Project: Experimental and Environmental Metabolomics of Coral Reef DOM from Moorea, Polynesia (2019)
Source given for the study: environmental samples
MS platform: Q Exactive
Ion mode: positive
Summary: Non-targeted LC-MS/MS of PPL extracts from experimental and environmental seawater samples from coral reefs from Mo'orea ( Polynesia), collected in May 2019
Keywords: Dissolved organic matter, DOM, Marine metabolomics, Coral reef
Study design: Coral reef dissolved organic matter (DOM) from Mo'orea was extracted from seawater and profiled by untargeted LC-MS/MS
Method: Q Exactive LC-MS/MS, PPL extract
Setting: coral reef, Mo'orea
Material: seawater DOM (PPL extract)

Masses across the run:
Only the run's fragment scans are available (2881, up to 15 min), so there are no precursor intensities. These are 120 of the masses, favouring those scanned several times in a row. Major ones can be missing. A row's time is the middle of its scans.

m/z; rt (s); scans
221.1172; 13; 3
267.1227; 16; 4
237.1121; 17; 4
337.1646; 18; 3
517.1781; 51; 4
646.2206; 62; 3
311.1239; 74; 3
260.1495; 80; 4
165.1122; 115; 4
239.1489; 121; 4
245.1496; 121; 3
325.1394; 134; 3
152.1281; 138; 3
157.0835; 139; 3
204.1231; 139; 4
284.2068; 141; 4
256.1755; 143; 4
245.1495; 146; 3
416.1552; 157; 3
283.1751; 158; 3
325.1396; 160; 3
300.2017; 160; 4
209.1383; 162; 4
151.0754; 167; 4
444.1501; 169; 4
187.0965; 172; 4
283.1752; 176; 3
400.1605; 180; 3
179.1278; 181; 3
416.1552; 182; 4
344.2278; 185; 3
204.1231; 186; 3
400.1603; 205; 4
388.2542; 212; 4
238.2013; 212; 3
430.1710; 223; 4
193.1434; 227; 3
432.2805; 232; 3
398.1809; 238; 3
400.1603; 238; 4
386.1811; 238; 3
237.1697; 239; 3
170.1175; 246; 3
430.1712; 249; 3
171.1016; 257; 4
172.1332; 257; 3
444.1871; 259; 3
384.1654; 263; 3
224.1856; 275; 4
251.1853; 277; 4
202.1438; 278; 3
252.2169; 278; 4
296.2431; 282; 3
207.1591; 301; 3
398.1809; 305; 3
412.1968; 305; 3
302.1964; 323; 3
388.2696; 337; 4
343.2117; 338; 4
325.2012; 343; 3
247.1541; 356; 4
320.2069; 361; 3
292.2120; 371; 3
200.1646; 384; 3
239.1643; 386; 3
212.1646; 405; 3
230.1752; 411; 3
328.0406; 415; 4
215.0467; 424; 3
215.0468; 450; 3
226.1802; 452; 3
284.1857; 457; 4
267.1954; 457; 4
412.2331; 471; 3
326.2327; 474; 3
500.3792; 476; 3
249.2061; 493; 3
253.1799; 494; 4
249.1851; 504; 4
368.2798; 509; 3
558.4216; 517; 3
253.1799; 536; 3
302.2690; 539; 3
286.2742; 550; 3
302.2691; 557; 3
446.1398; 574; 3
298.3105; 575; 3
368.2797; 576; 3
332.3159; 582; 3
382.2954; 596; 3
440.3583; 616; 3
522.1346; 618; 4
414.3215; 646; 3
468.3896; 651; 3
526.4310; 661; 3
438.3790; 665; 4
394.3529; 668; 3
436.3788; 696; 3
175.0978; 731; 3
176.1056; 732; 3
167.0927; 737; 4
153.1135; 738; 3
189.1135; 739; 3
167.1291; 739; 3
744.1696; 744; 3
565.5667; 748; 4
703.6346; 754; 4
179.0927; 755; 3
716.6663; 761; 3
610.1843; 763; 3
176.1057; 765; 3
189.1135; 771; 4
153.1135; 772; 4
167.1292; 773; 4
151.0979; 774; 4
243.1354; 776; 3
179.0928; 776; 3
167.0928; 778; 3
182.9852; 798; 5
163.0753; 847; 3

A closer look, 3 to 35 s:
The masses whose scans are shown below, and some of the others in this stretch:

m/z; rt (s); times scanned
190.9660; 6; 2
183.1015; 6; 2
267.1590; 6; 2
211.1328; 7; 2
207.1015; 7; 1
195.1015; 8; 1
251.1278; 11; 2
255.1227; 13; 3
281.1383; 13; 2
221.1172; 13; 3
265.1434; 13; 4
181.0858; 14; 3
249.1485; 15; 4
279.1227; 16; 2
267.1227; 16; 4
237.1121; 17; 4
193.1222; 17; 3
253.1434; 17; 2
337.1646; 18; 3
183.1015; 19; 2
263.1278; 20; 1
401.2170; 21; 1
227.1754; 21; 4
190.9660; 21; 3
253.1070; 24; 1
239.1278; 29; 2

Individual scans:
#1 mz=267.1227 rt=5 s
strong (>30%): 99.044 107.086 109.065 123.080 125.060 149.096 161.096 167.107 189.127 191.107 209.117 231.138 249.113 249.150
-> The ion is C14H19O5+. A better scan would help confirm this. Estimated probability 0.97.
Peak formulas, by exact mass:
m/z 249.113 C14H17O4+ (loss of H2O)
m/z 209.117 C12H17O3+ (loss of C2H2O2)
m/z 191.107 C12H15O2+ (loss of C2H4O3)
m/z 189.127 C13H17O+ (loss of CH2O4)
m/z 167.107 C10H15O2+ (loss of C4H4O3)
m/z 161.096 C11H13O+ (loss of C3H6O4)
m/z 149.096 C10H13O+ (loss of C4H6O4)
m/z 125.060 C7H9O2+ (loss of C7H10O3)
m/z 109.065 C7H9O+ (loss of C7H10O4)
m/z 107.086 C8H11+ (loss of C6H8O5)
m/z 99.044 C5H7O2+ (loss of C9H12O3)

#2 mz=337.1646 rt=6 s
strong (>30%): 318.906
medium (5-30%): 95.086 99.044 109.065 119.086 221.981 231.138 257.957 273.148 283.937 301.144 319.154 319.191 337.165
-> Likely formula C18H24O6 ([M+H]+, ion C18H25O6+). Estimated probability 0.95.
Peak formulas, by exact mass:
m/z 337.165 C18H25O6+ precursor
m/z 319.154 C18H23O5+ (loss of H2O)
m/z 301.144 C18H21O4+ (loss of 2 H2O)
m/z 273.148 C17H21O3+ (loss of CH2O2 + H2O)
m/z 231.138 C15H19O2+ (loss of C3H6O4)
m/z 119.086 C9H11+
m/z 109.065 C7H9O+
m/z 99.044 C5H7O2+
m/z 95.086 C7H11+

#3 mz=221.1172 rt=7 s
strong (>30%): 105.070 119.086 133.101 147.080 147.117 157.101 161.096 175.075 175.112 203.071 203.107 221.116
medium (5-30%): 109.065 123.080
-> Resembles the [M+H-2H2O]+ spectrum of artemisinin (CC1CCC2C(C)C(=O)OC3OC4(C)CCC1C32OO4, m/z 247.1329); the precursor differs by -C2H2. Ion formula C13H17O3+. Treat the relationship as a lead only.
Peak formulas, by exact mass:
m/z 221.116 C13H17O3+ precursor
m/z 203.107 C13H15O2+ (loss of H2O)
m/z 175.112 C12H15O+ (loss of CH2O2)
m/z 161.096 C11H13O+ (loss of C2H4O2)
m/z 157.101 C12H13+ (loss of CH2O2 + H2O)
m/z 147.117 C11H15+ (loss of C2H2O3)
m/z 147.080 C10H11O+ (loss of C3H6O2)
m/z 133.101 C10H13+ (loss of C3H4O3)
m/z 119.086 C9H11+ (loss of C4H6O3)
m/z 109.065 C7H9O+ (loss of C6H8O2)
m/z 105.070 C8H9+ (loss of C5H8O3)

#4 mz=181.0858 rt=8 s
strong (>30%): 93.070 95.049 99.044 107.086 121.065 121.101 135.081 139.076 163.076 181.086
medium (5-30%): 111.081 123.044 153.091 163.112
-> The ion is C10H13O3+. Estimated probability 1.00.
Peak formulas, by exact mass:
m/z 181.086 C10H13O3+ precursor
m/z 163.076 C10H11O2+ (loss of H2O)
m/z 153.091 C9H13O2+ (loss of CO)
m/z 139.076 C8H11O2+ (loss of C2H2O)
m/z 135.081 C9H11O+ (loss of CH2O2)
m/z 123.044 C7H7O2+ (loss of C3H6O)
m/z 121.065 C8H9O+ (loss of C2H4O2)
m/z 111.081 C7H11O+ (loss of C3H2O2)
m/z 107.086 C8H11+ (loss of C2H2O3)
m/z 99.044 C5H7O2+ (loss of C5H6O)
m/z 95.049 C6H7O+ (loss of C4H6O2)
m/z 93.070 C7H9+ (loss of C3H4O3)

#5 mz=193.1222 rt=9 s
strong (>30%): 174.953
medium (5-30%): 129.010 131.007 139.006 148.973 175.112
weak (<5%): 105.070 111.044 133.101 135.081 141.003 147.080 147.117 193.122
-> The ion is C12H17O2+. Much of the strong signal is not assigned to this ion.

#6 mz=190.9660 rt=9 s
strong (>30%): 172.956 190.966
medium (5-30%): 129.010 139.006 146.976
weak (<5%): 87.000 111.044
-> Likely formula C7H4Cl2O2 ([M+H]+, ion C7H5Cl2O2+). Estimated probability 1.00. Likely class: Benzene and substituted derivatives.
Ranked candidates for C7H4Cl2O2 [M+H]+:
2,4-Dichlorobenzoic acid, O=C(O)c1ccc(Cl)cc1Cl: 0.30
2,6-dichlorobenzoic acid, O=C(O)c1c(Cl)cccc1Cl: 0.10
2,5-dichlorobenzoic acid, O=C(O)c1cc(Cl)ccc1Cl: 0.09
3,4-dichlorobenzoic acid, O=C(O)c1ccc(Cl)c(Cl)c1: 0.05
2,3-dichlorobenzoic acid, O=C(O)c1cccc(Cl)c1Cl: 0.05
something else: 0.41
Peak formulas, by exact mass:
m/z 190.966 C7H5Cl2O2+ precursor
m/z 172.956 C7H3Cl2O+ (loss of H2O)
m/z 146.976 C6H5Cl2+ (loss of CO2)

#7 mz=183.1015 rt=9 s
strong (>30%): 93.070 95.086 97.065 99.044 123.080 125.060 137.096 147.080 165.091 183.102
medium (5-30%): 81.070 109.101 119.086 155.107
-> The ion is C10H15O3+. Estimated probability 1.00.
Peak formulas, by exact mass:
m/z 183.102 C10H15O3+ precursor
m/z 165.091 C10H13O2+ (loss of H2O)
m/z 155.107 C9H15O2+ (loss of CO)
m/z 147.080 C10H11O+ (loss of 2 H2O)
m/z 137.096 C9H13O+ (loss of CH2O2)
m/z 125.060 C7H9O2+ (loss of C3H6O)
m/z 119.086 C9H11+ (loss of CH2O2 + H2O)
m/z 109.101 C8H13+ (loss of C2H2O3)
m/z 99.044 C5H7O2+ (loss of C5H8O)
m/z 97.065 C6H9O+ (loss of C4H6O2)
m/z 95.086 C7H11+ (loss of C3H4O3)
m/z 93.070 C7H9+ (loss of C3H6O3)
m/z 81.070 C6H9+ (loss of C4H6O3)

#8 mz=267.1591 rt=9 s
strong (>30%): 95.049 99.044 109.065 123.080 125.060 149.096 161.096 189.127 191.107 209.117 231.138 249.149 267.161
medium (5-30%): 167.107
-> The ion is C15H23O4+. Estimated probability 1.00.
Peak formulas, by exact mass:
m/z 267.161 C15H23O4+ precursor
m/z 249.149 C15H21O3+ (loss of H2O)
m/z 231.138 C15H19O2+ (loss of 2 H2O)
m/z 209.117 C12H17O3+ (loss of C3H6O)
m/z 191.107 C12H15O2+ (loss of C3H8O2)
m/z 189.127 C13H17O+ (loss of C2H6O3)
m/z 167.107 C10H15O2+ (loss of C5H8O2)
m/z 161.096 C11H13O+ (loss of C4H10O3)
m/z 149.096 C10H13O+ (loss of C5H10O3)
m/z 125.060 C7H9O2+ (loss of C8H14O2)
m/z 109.065 C7H9O+ (loss of C8H14O3)
m/z 99.044 C5H7O2+ (loss of C10H16O2)
m/z 95.049 C6H7O+ (loss of C9H16O3)

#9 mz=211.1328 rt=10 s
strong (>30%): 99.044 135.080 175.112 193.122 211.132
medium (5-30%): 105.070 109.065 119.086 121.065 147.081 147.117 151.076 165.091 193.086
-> Likely formula C12H18O3 ([M+H]+, ion C12H19O3+). Estimated probability 0.81.
Peak formulas, by exact mass:
m/z 211.132 C12H19O3+ precursor
m/z 193.122 C12H17O2+ (loss of H2O)
m/z 175.112 C12H15O+ (loss of 2 H2O)
m/z 165.091 C10H13O2+ (loss of C2H6O)
m/z 151.076 C9H11O2+ (loss of C3H8O)
m/z 147.117 C11H15+ (loss of CH2O2 + H2O)
m/z 147.081 C10H11O+
m/z 135.080 C9H11O+ (loss of C3H8O2)
m/z 121.065 C8H9O+ (loss of C4H10O2)
m/z 119.086 C9H11+ (loss of C3H8O3)
m/z 109.065 C7H9O+ (loss of C5H10O2)
m/z 105.070 C8H9+ (loss of C4H10O3)
m/z 99.044 C5H7O2+ (loss of C7H12O)

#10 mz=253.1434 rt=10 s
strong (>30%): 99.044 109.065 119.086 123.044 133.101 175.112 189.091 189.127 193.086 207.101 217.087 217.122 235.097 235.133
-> The ion is C14H21O4+. Estimated probability 1.00.
Peak formulas, by exact mass:
m/z 235.133 C14H19O3+ (loss of H2O)
m/z 217.122 C14H17O2+ (loss of 2 H2O)
m/z 207.101 C12H15O3+ (loss of C2H6O)
m/z 193.086 C11H13O3+ (loss of C3H8O)
m/z 189.127 C13H17O+ (loss of CH2O2 + H2O)
m/z 189.091 C12H13O2+
m/z 175.112 C12H15O+ (loss of C2H6O3)
m/z 133.101 C10H13+ (loss of C4H8O4)
m/z 123.044 C7H7O2+ (loss of C7H14O2)
m/z 119.086 C9H11+ (loss of C5H10O4)
m/z 109.065 C7H9O+ (loss of C7H12O3)
m/z 99.044 C5H7O2+ (loss of C9H14O2)

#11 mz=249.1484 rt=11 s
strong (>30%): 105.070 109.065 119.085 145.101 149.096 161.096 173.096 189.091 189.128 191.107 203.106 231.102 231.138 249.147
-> The ion is C15H21O3+. Estimated probability 1.00. Likely class: Prenol lipids.
Peak formulas, by exact mass:
m/z 249.147 C15H21O3+ precursor
m/z 231.138 C15H19O2+ (loss of H2O)
m/z 203.106 C13H15O2+ (loss of C2H6O)
m/z 191.107 C12H15O2+ (loss of C3H6O)
m/z 189.128 C13H17O+ (loss of C2H4O2)
m/z 189.091 C12H13O2+ (loss of C3H8O)
m/z 173.096 C12H13O+ (loss of C3H8O2)
m/z 161.096 C11H13O+ (loss of C4H8O2)
m/z 149.096 C10H13O+ (loss of C5H8O2)
m/z 145.101 C11H13+ (loss of C4H8O3)
m/z 119.085 C9H11+ (loss of C6H10O3)
m/z 109.065 C7H9O+ (loss of C8H12O2)
m/z 105.070 C8H9+ (loss of C7H12O3)

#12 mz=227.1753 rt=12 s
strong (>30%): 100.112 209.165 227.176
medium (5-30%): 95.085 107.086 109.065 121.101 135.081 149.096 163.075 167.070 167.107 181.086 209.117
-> Best ion formula, uncertain: C12H23N2O2+. Estimated probability 0.81.
Peak formulas, by exact mass:
m/z 227.176 C12H23N2O2+ precursor
m/z 209.165 C12H21N2O+ (loss of H2O)
m/z 167.107 C10H15O2+ (loss of C2H8N2)
m/z 149.096 C10H13O+
m/z 135.081 C9H11O+
m/z 109.065 C7H9O+ (loss of C5H14N2O)
m/z 107.086 C8H11+ (loss of C4H12N2O2)
m/z 100.112 C6H14N+ (loss of C6H9NO2)
m/z 95.085 C7H11+ (loss of C5H12N2O2)

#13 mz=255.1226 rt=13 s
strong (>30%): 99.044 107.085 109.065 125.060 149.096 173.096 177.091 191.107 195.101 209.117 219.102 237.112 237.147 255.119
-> The ion is C13H19O5+. Estimated probability 1.00.
Peak formulas, by exact mass:
m/z 237.112 C13H17O4+ (loss of H2O)
m/z 219.102 C13H15O3+ (loss of 2 H2O)
m/z 209.117 C12H17O3+ (loss of CH2O2)
m/z 195.101 C11H15O3+ (loss of C2H4O2)
m/z 191.107 C12H15O2+ (loss of CH2O2 + H2O)
m/z 177.091 C11H13O2+ (loss of C2H6O3)
m/z 173.096 C12H13O+
m/z 149.096 C10H13O+ (loss of C3H6O4)
m/z 125.060 C7H9O2+ (loss of C6H10O3)
m/z 109.065 C7H9O+ (loss of C6H10O4)
m/z 107.085 C8H11+ (loss of C5H8O5)
m/z 99.044 C5H7O2+ (loss of C8H12O3)

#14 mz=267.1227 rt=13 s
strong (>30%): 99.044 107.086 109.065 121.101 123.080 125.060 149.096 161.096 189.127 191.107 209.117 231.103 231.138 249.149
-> The ion is C14H19O5+. A better scan would help confirm this. Estimated probability 0.97.
Peak formulas, by exact mass:
m/z 231.103 C14H15O3+ (loss of 2 H2O)
m/z 209.117 C12H17O3+ (loss of C2H2O2)
m/z 191.107 C12H15O2+ (loss of C2H4O3)
m/z 189.127 C13H17O+ (loss of CH2O4)
m/z 161.096 C11H13O+ (loss of C3H6O4)
m/z 149.096 C10H13O+ (loss of C4H6O4)
m/z 125.060 C7H9O2+ (loss of C7H10O3)
m/z 109.065 C7H9O+ (loss of C7H10O4)
m/z 107.086 C8H11+ (loss of C6H8O5)
m/z 99.044 C5H7O2+ (loss of C9H12O3)

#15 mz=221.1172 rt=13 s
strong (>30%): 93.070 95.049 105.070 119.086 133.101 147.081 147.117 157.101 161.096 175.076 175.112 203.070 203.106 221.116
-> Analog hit: artemisinin | CC1CCC2C(C)C(=O)OC3OC4(C)CCC1C32OO4 | [M+H-2H2O]+ | delta -26.0157 | -C2H2. Ion formula C13H17O3+. Treat the relationship as a lead only.
Peak formulas, by exact mass:
m/z 221.116 C13H17O3+ precursor
m/z 203.106 C13H15O2+ (loss of H2O)
m/z 175.112 C12H15O+ (loss of CH2O2)
m/z 161.096 C11H13O+ (loss of C2H4O2)
m/z 157.101 C12H13+ (loss of CH2O2 + H2O)
m/z 147.117 C11H15+ (loss of C2H2O3)
m/z 147.081 C10H11O+ (loss of C3H6O2)
m/z 133.101 C10H13+ (loss of C3H4O3)
m/z 119.086 C9H11+ (loss of C4H6O3)
m/z 105.070 C8H9+ (loss of C5H8O3)
m/z 95.049 C6H7O+ (loss of C7H10O2)
m/z 93.070 C7H9+ (loss of C6H8O3)

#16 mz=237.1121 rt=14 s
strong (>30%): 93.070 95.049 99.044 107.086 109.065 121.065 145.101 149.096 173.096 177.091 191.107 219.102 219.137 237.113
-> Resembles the [M+H-H2O]+ spectrum of artemisinin (CC1CCC2C(C)C(=O)OC3OC4(C)CCC1C32OO4, m/z 265.1434); the precursor differs by -C2H4. Ion formula C13H17O4+. The link is tentative.
Peak formulas, by exact mass:
m/z 237.113 C13H17O4+ precursor
m/z 219.102 C13H15O3+ (loss of H2O)
m/z 191.107 C12H15O2+ (loss of CH2O2)
m/z 177.091 C11H13O2+ (loss of C2H4O2)
m/z 173.096 C12H13O+ (loss of CH2O2 + H2O)
m/z 149.096 C10H13O+ (loss of C3H4O3)
m/z 145.101 C11H13+ (loss of C2H4O4)
m/z 121.065 C8H9O+ (loss of C5H8O3)
m/z 109.065 C7H9O+ (loss of C6H8O3)
m/z 107.086 C8H11+ (loss of C5H6O4)
m/z 99.044 C5H7O2+ (loss of C8H10O2)
m/z 95.049 C6H7O+ (loss of C7H10O3)
m/z 93.070 C7H9+ (loss of C6H8O4)

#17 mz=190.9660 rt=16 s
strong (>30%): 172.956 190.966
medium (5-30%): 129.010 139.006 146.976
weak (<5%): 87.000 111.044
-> Likely formula C7H4Cl2O2 ([M+H]+, ion C7H5Cl2O2+). Estimated probability 1.00. Likely class: Benzene and substituted derivatives.
Ranked candidates for C7H4Cl2O2 [M+H]+:
2,4-Dichlorobenzoic acid, O=C(O)c1ccc(Cl)cc1Cl: 0.30
2,6-dichlorobenzoic acid, O=C(O)c1c(Cl)cccc1Cl: 0.10
2,5-dichlorobenzoic acid, O=C(O)c1cc(Cl)ccc1Cl: 0.09
3,4-dichlorobenzoic acid, O=C(O)c1ccc(Cl)c(Cl)c1: 0.05
2,3-dichlorobenzoic acid, O=C(O)c1cccc(Cl)c1Cl: 0.05
something else: 0.41
Peak formulas, by exact mass:
m/z 190.966 C7H5Cl2O2+ precursor
m/z 172.956 C7H3Cl2O+ (loss of H2O)
m/z 146.976 C6H5Cl2+ (loss of CO2)

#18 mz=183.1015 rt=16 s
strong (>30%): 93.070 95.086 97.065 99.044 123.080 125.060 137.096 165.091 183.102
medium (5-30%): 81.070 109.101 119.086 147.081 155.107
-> The ion is C10H15O3+. Estimated probability 1.00.
Peak formulas, by exact mass:
m/z 183.102 C10H15O3+ precursor
m/z 165.091 C10H13O2+ (loss of H2O)
m/z 155.107 C9H15O2+ (loss of CO)
m/z 147.081 C10H11O+ (loss of 2 H2O)
m/z 137.096 C9H13O+ (loss of CH2O2)
m/z 125.060 C7H9O2+ (loss of C3H6O)
m/z 119.086 C9H11+ (loss of CH2O2 + H2O)
m/z 109.101 C8H13+ (loss of C2H2O3)
m/z 99.044 C5H7O2+ (loss of C5H8O)
m/z 97.065 C6H9O+ (loss of C4H6O2)
m/z 95.086 C7H11+ (loss of C3H4O3)
m/z 93.070 C7H9+ (loss of C3H6O3)
m/z 81.070 C6H9+ (loss of C4H6O3)

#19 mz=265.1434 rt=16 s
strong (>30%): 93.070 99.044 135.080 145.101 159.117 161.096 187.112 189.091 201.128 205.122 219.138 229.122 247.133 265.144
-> The ion is C15H21O4+. Estimated probability 1.00.
Peak formulas, by exact mass:
m/z 265.144 C15H21O4+ precursor
m/z 247.133 C15H19O3+ (loss of H2O)
m/z 229.122 C15H17O2+ (loss of 2 H2O)
m/z 219.138 C14H19O2+ (loss of CH2O2)
m/z 205.122 C13H17O2+ (loss of C2H4O2)
m/z 201.128 C14H17O+ (loss of CH2O2 + H2O)
m/z 189.091 C12H13O2+ (loss of C3H8O2)
m/z 187.112 C13H15O+ (loss of C2H6O3)
m/z 161.096 C11H13O+ (loss of C4H8O3)
m/z 159.117 C12H15+ (loss of C3H6O4)
m/z 145.101 C11H13+ (loss of C4H8O4)
m/z 135.080 C9H11O+ (loss of C6H10O3)
m/z 99.044 C5H7O2+ (loss of C10H14O2)
m/z 93.070 C7H9+ (loss of C8H12O4)

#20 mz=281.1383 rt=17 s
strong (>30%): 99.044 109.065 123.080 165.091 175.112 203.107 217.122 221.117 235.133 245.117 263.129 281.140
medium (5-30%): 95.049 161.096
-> The ion is C15H21O5+. Estimated probability 1.00.
Ranked candidates for C15H20O5 [M+H]+:
Phaseic acid, CC(C=CC1(O)C2(C)COC1(C)CC(=O)C2)=CC(=O)O: 0.12
something else: 0.88
Peak formulas, by exact mass:
m/z 281.140 C15H21O5+ precursor
m/z 263.129 C15H19O4+ (loss of H2O)
m/z 245.117 C15H17O3+ (loss of 2 H2O)
m/z 235.133 C14H19O3+ (loss of CH2O2)
m/z 221.117 C13H17O3+ (loss of C2H4O2)
m/z 217.122 C14H17O2+ (loss of CH2O2 + H2O)
m/z 203.107 C13H15O2+ (loss of C2H6O3)
m/z 175.112 C12H15O+ (loss of C3H6O4)
m/z 165.091 C10H13O2+ (loss of C5H8O3)
m/z 161.096 C11H13O+ (loss of C4H8O4)
m/z 109.065 C7H9O+ (loss of C8H12O4)
m/z 99.044 C5H7O2+ (loss of C10H14O3)
m/z 95.049 C6H7O+ (loss of C9H14O4)

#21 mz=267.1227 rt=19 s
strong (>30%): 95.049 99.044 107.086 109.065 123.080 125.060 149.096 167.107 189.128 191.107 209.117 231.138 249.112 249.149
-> The ion is C14H19O5+. A better scan would help confirm this. Estimated probability 0.97.
Peak formulas, by exact mass:
m/z 249.112 C14H17O4+ (loss of H2O)
m/z 209.117 C12H17O3+ (loss of C2H2O2)
m/z 191.107 C12H15O2+ (loss of C2H4O3)
m/z 189.128 C13H17O+ (loss of CH2O4)
m/z 167.107 C10H15O2+ (loss of C4H4O3)
m/z 149.096 C10H13O+ (loss of C4H6O4)
m/z 125.060 C7H9O2+ (loss of C7H10O3)
m/z 109.065 C7H9O+ (loss of C7H10O4)
m/z 107.086 C8H11+ (loss of C6H8O5)
m/z 99.044 C5H7O2+ (loss of C9H12O3)
m/z 95.049 C6H7O+ (loss of C8H12O4)

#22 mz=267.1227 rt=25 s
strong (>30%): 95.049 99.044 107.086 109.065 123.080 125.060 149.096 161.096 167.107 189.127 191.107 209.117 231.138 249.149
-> The ion is C14H19O5+. A better scan would help confirm this. Estimated probability 0.97.
Peak formulas, by exact mass:
m/z 209.117 C12H17O3+ (loss of C2H2O2)
m/z 191.107 C12H15O2+ (loss of C2H4O3)
m/z 189.127 C13H17O+ (loss of CH2O4)
m/z 167.107 C10H15O2+ (loss of C4H4O3)
m/z 161.096 C11H13O+ (loss of C3H6O4)
m/z 149.096 C10H13O+ (loss of C4H6O4)
m/z 125.060 C7H9O2+ (loss of C7H10O3)
m/z 109.065 C7H9O+ (loss of C7H10O4)
m/z 107.086 C8H11+ (loss of C6H8O5)
m/z 99.044 C5H7O2+ (loss of C9H12O3)
m/z 95.049 C6H7O+ (loss of C8H12O4)

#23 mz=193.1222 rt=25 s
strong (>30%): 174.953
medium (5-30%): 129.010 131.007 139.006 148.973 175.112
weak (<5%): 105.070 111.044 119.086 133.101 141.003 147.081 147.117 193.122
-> The ion is C12H17O2+. Much of the strong signal is not assigned to this ion.

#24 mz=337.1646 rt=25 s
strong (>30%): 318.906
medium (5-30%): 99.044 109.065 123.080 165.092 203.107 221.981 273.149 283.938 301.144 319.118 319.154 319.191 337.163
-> Likely formula C18H24O6 ([M+H]+, ion C18H25O6+).

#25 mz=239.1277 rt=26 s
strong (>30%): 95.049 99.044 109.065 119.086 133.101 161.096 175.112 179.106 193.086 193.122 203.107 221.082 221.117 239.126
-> Likely formula C13H18O4 ([M+H]+, ion C13H19O4+). Estimated probability 0.71.
Peak formulas, by exact mass:
m/z 239.126 C13H19O4+ precursor
m/z 221.117 C13H17O3+ (loss of H2O)
m/z 203.107 C13H15O2+ (loss of 2 H2O)
m/z 193.122 C12H17O2+ (loss of CH2O2)
m/z 193.086 C11H13O3+ (loss of C2H6O)
m/z 179.106 C11H15O2+ (loss of C2H4O2)
m/z 175.112 C12H15O+ (loss of CH2O2 + H2O)
m/z 161.096 C11H13O+ (loss of C2H6O3)
m/z 133.101 C10H13+ (loss of C3H6O4)
m/z 119.086 C9H11+ (loss of C4H8O4)
m/z 109.065 C7H9O+ (loss of C6H10O3)
m/z 99.044 C5H7O2+ (loss of C8H12O2)
m/z 95.049 C6H7O+ (loss of C7H12O3)

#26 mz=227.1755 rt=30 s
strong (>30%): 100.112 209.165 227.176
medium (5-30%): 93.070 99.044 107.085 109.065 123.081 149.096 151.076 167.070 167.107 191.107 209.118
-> The ion is C12H23N2O2+. A better scan would help confirm this. Estimated probability 0.95.
Peak formulas, by exact mass:
m/z 227.176 C12H23N2O2+ precursor
m/z 209.165 C12H21N2O+ (loss of H2O)
m/z 167.107 C10H15O2+ (loss of C2H8N2)
m/z 149.096 C10H13O+
m/z 109.065 C7H9O+ (loss of C5H14N2O)
m/z 107.085 C8H11+ (loss of C4H12N2O2)
m/z 100.112 C6H14N+ (loss of C6H9NO2)
m/z 99.044 C5H7O2+ (loss of C7H16N2)
m/z 93.070 C7H9+ (loss of C5H14N2O2)

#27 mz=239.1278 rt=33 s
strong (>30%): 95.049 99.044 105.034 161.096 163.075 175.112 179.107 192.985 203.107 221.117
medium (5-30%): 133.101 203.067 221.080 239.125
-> Likely formula C13H18O4 ([M+H]+, ion C13H19O4+). Estimated probability 0.89.
Peak formulas, by exact mass:
m/z 221.117 C13H17O3+ (loss of H2O)
m/z 203.107 C13H15O2+ (loss of 2 H2O)
m/z 179.107 C11H15O2+ (loss of C2H4O2)
m/z 175.112 C12H15O+ (loss of CH2O2 + H2O)
m/z 163.075 C10H11O2+ (loss of C3H8O2)
m/z 161.096 C11H13O+ (loss of C2H6O3)
m/z 133.101 C10H13+ (loss of C3H6O4)
m/z 105.034 C7H5O+ (loss of C6H14O3)
m/z 99.044 C5H7O2+ (loss of C8H12O2)
m/z 95.049 C6H7O+ (loss of C7H12O3)

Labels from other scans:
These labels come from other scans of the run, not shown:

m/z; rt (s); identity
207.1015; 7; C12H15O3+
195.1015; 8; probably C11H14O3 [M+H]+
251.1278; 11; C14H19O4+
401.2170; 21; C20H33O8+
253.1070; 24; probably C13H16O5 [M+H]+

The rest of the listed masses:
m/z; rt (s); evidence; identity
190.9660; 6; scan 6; probably C7H4Cl2O2 [M+H]+
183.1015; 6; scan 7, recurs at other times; C10H15O3+ (perhaps background, or a peak's tail)
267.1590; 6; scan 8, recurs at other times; C15H23O4+ (perhaps background, or a peak's tail)
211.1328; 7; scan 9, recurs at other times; probably C12H18O3 [M+H]+ (perhaps background, or a peak's tail)
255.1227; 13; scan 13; C13H19O5+
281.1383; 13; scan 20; C15H21O5+
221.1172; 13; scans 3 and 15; C13H17O3+
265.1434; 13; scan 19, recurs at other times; C15H21O4+ (perhaps background, or a peak's tail)
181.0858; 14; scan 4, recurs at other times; C10H13O3+ (perhaps background, or a peak's tail)
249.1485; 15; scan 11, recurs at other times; C15H21O3+ (perhaps background, or a peak's tail)
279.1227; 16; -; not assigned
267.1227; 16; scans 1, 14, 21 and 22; probably C14H19O5+
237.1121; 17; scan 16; C13H17O4+
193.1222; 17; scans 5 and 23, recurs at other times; probably C12H17O2+ (the spectrum may be mixed) (perhaps background, or a peak's tail)
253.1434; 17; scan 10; C14H21O4+
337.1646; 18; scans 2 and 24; probably C18H24O6 [M+H]+
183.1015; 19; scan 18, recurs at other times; C10H15O3+ (perhaps background, or a peak's tail)
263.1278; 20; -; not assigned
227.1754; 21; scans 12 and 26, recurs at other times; tentatively C12H23N2O2+ (perhaps background, or a peak's tail)
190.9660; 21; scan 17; probably C7H4Cl2O2 [M+H]+
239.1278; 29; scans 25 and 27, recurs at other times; probably C13H18O4 [M+H]+ (perhaps background, or a peak's tail)